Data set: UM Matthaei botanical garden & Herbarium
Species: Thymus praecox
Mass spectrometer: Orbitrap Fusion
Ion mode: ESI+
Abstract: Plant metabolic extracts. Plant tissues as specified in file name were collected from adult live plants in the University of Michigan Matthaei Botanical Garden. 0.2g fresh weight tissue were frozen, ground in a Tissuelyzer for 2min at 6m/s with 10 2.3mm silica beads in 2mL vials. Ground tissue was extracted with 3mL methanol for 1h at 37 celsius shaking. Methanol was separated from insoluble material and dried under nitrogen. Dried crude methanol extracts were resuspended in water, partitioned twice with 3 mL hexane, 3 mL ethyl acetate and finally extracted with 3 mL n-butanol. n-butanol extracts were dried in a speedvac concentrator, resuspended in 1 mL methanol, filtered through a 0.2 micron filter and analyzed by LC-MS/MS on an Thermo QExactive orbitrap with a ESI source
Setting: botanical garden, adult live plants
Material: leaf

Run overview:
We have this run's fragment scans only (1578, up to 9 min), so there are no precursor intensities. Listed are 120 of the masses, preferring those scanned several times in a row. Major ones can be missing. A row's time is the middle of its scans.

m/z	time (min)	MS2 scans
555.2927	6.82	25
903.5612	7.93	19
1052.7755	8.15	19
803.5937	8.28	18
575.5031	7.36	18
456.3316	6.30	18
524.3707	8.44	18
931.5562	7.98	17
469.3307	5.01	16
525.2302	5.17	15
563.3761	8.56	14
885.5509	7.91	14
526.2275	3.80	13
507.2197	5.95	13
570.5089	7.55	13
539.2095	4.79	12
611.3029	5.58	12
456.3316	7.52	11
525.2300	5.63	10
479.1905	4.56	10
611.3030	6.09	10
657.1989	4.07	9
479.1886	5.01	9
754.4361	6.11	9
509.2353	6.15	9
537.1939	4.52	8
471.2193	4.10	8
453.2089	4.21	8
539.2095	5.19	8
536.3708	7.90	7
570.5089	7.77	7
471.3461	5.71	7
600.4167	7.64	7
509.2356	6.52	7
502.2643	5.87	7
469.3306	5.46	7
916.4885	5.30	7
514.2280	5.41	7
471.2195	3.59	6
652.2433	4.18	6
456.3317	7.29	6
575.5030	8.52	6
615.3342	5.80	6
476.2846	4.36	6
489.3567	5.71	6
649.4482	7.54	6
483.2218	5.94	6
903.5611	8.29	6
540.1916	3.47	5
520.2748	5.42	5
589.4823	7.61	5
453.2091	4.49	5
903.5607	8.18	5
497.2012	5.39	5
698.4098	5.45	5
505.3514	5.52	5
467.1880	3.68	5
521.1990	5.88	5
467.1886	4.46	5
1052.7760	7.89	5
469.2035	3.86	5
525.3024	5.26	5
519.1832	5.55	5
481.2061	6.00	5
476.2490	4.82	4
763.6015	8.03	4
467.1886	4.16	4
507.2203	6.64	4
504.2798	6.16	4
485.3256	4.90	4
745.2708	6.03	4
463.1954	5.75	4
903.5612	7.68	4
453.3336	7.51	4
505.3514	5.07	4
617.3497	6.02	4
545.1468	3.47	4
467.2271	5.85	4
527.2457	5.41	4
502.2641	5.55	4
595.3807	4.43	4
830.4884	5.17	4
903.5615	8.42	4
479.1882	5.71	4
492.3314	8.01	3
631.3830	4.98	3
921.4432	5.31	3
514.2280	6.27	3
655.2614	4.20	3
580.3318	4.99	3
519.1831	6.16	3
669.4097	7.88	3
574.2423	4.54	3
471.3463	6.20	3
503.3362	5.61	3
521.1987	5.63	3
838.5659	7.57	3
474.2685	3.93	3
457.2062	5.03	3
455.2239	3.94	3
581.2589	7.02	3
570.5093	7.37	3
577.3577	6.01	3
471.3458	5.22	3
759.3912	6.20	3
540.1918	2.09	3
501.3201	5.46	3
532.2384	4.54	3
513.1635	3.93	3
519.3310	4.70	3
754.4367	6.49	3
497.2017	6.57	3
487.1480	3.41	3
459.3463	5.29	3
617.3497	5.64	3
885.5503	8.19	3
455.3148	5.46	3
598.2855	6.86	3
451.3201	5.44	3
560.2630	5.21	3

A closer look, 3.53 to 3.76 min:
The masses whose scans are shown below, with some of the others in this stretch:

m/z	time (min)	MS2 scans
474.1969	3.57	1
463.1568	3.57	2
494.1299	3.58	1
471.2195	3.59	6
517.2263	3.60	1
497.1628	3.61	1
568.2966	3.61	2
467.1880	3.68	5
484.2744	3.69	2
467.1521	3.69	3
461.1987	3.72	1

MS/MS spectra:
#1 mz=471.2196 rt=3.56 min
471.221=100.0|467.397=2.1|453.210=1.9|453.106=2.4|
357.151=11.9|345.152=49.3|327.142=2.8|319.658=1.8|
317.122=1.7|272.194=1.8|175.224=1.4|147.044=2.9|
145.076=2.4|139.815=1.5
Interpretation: Ion formula probably C21H36NaO10+. This scan alone may not settle the call.
Annotated peaks:
147.044 = C9H7O2+
327.142 = C14H24NaO7+
345.152 = C14H26NaO8+
471.221 = C21H36NaO10+ precursor

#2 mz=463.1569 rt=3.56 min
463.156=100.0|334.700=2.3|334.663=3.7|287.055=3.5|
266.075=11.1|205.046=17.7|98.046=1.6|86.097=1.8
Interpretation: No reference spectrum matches. Formula: undetermined. Small ions: 86.097 C5H12N+.

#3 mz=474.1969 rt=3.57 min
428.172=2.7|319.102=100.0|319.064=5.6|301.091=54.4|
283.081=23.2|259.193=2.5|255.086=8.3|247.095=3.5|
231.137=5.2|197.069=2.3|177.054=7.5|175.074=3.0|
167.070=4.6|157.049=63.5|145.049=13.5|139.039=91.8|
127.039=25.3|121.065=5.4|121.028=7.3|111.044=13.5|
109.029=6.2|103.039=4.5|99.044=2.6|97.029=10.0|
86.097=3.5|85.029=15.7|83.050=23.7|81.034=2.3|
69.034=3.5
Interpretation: Likely formula C21H28O11 ([M+NH4]+, ion C21H32NO11+).
Annotated peaks:
83.050 = C5H7O+
85.029 = C4H5O2+
97.029 = C5H5O2+
103.039 = C4H7O3+
109.029 = C6H5O2+
111.044 = C6H7O2+
121.028 = C7H5O2+
121.065 = C8H9O+
127.039 = C6H7O3+
139.039 = C7H7O3+
145.049 = C6H9O4+
157.049 = C7H9O4+
177.054 = C10H9O3+
255.086 = C12H15O6+
301.091 = C13H17O8+

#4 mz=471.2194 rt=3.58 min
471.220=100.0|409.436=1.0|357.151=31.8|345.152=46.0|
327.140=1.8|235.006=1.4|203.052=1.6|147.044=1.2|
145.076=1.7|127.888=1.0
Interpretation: Ion formula probably C21H36NaO10+. This scan alone may not settle the call.
Chance of each structure for C21H36O10 [M+Na]+:
Atractyloside A, CC(C)(OC1OC(CO)C(O)C(O)C1O)C1CCC(O)(CO)C2CC(=O)C(C)(O)C2C1 (10%)
other (90%)
Annotated peaks:
345.152 = C14H26NaO8+
471.220 = C21H36NaO10+ precursor

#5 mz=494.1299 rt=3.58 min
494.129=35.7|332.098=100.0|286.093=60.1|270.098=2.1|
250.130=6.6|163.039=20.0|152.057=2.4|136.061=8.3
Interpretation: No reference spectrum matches. Ranked ion formulas (unconfirmed): C22H24NO12+, score 0.75. If C22H24NO12+: assigned product ions: 332.098 C13H18NO9+, 286.093 C12H16NO7+, 163.039 C9H7O3+.

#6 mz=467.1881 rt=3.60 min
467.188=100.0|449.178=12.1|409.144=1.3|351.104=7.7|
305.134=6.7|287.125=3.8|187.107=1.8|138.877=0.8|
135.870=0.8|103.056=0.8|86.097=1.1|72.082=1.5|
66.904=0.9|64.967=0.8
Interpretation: Ion formula probably C21H32NaO10+. This scan alone may not settle the call.

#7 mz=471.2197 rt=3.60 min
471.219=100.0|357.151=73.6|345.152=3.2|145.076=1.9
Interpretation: Ion formula probably C21H36NaO10+. This scan alone may not settle the call.

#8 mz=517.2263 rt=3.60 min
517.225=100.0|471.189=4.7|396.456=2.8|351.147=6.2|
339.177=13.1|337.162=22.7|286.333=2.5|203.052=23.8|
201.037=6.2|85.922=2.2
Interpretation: Likely formula C22H38O12 ([M+Na]+, ion C22H38NaO12+).
Chance of each structure for C22H38O12 [M+Na]+:
C=CC(C)(CCC=C(C)COC1OC(CO)C(O)C(O)C1O)OC1OC(CO)C(O)C(O)C1O (in silico) (11%)
CC(=CCOC1OC(CO)C(O)C(O)C1O)CCC=C(C)COC1OC(CO)C(O)C(O)C1O (5%)
other (84%)
Annotated peaks:
201.037 = C6H10NaO6+
203.052 = C6H12NaO6+
337.162 = C16H26NaO6+
339.177 = C16H28NaO6+
517.225 = C22H38NaO12+ precursor

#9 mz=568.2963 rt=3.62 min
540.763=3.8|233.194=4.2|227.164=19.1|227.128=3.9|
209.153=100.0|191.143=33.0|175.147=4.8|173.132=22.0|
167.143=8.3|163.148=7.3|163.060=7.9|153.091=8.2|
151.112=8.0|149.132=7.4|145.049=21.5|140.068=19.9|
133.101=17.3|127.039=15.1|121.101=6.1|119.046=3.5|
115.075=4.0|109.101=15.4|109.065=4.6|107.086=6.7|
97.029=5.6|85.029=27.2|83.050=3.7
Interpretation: Likely formula C25H42O13 ([M+NH4]+, ion C25H46NO13+).

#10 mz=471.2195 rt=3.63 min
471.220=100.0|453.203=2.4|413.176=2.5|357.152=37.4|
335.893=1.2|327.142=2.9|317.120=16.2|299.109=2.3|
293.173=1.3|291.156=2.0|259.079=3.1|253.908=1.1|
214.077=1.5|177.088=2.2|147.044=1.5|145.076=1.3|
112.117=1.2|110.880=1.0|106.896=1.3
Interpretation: Ion formula probably C21H36NaO10+. This scan alone may not settle the call.
Chance of each structure for C21H36O10 [M+Na]+:
Atractyloside A, CC(C)(OC1OC(CO)C(O)C(O)C1O)C1CCC(O)(CO)C2CC(=O)C(C)(O)C2C1 (10%)
other (90%)
Annotated peaks:
147.044 = C9H7O2+
177.088 = C9H14NaO2+
259.079 = C9H16NaO7+
291.156 = C15H24NaO4+
327.142 = C14H24NaO7+
357.152 = C15H26NaO8+
471.220 = C21H36NaO10+ precursor

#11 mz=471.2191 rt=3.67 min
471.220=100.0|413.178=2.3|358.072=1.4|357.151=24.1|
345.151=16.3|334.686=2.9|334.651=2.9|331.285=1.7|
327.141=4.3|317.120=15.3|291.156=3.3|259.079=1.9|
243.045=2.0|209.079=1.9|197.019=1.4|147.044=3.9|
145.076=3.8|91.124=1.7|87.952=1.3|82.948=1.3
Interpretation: Ion formula probably C21H36NaO10+. This scan alone may not settle the call.

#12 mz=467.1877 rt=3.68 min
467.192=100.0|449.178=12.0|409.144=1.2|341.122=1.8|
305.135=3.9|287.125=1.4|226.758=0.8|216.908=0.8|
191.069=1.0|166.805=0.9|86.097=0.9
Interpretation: Ion formula probably C21H32NaO10+. This scan alone may not settle the call.
Annotated peaks:
191.069 = C9H12NaO3+
305.135 = C15H22NaO5+
341.122 = C14H22NaO8+
449.178 = C21H30NaO9+ (loss of H2O)
467.192 = C21H32NaO10+ precursor

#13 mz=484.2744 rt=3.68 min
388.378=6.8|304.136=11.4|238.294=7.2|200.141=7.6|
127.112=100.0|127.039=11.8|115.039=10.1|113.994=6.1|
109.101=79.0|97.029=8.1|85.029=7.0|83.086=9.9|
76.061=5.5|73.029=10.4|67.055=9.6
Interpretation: Likely formula C21H38O11 ([M+NH4]+, ion C21H42NO11+).
Annotated peaks:
67.055 = C5H7+
73.029 = C3H5O2+
83.086 = C6H11+
85.029 = C4H5O2+
97.029 = C5H5O2+
109.101 = C8H13+
115.039 = C5H7O3+
127.039 = C6H7O3+
127.112 = C8H15O+

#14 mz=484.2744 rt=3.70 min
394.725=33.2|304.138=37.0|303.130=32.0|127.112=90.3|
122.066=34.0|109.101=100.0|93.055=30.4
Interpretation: Ion formula probably C21H42NO11+.
Chance of each structure for C21H41NO11 [M+H]+:
CCC(CO)OC(CO)OCCC(C)(C)CC(CO)OC(COC(=O)NCCC(=O)O)OC (11%)
other (89%)
Annotated peaks:
93.055 = C3H9O3+
109.101 = C8H13+
127.112 = C8H15O+
303.130 = C10H23O10+

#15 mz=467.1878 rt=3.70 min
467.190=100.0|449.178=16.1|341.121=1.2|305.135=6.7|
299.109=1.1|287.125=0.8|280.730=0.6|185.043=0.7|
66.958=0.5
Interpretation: Ion formula probably C21H32NaO10+.
Chance of each structure for C21H32O10 [M+Na]+:
C=C1C(=O)OC2C1CCC1(C)C(O)CCC(O)(COC3OC(CO)C(O)C(O)C3O)C21 (11%)
CC1C2(O)OC34CCC(C)C3(CC(=O)OCC14C)C2OC1OC(CO)C(O)C(O)C1O (5%)
other (84%)
Annotated peaks:
185.043 = C6H10NaO5+
305.135 = C15H22NaO5+
341.121 = C14H22NaO8+
449.178 = C21H30NaO9+ (loss of H2O)
467.190 = C21H32NaO10+ precursor

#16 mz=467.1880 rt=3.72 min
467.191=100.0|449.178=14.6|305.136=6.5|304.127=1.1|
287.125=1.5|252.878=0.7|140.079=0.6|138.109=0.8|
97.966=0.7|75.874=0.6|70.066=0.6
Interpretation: Ion formula probably C21H32NaO10+.
Chance of each structure for C21H32O10 [M+Na]+:
C=C1C(=O)OC2C1CCC1(C)C(O)CCC(O)(COC3OC(CO)C(O)C(O)C3O)C21 (11%)
other (89%)
Annotated peaks:
287.125 = C15H20NaO4+
305.136 = C15H22NaO5+
449.178 = C21H30NaO9+ (loss of H2O)
467.191 = C21H32NaO10+ precursor

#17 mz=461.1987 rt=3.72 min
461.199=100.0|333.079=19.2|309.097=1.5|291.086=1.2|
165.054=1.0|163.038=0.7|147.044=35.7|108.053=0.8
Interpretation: Ion formula probably C19H34NaO11+. Another ion of the same compound would help confirm this.
Annotated peaks:
147.044 = C9H7O2+
461.199 = C19H34NaO11+ precursor

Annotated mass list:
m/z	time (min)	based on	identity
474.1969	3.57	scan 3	probably C21H28O11 [M+NH4]+
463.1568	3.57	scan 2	unassigned
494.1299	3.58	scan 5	unassigned
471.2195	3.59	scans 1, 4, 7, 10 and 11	tentatively C21H36NaO10+
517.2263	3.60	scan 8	probably C22H38O12 [M+Na]+
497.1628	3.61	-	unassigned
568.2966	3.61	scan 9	probably C25H42O13 [M+NH4]+
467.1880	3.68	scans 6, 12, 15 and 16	tentatively C21H32NaO10+
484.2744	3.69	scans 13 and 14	probably C21H38O11 [M+NH4]+
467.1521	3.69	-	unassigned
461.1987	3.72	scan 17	tentatively C19H34NaO11+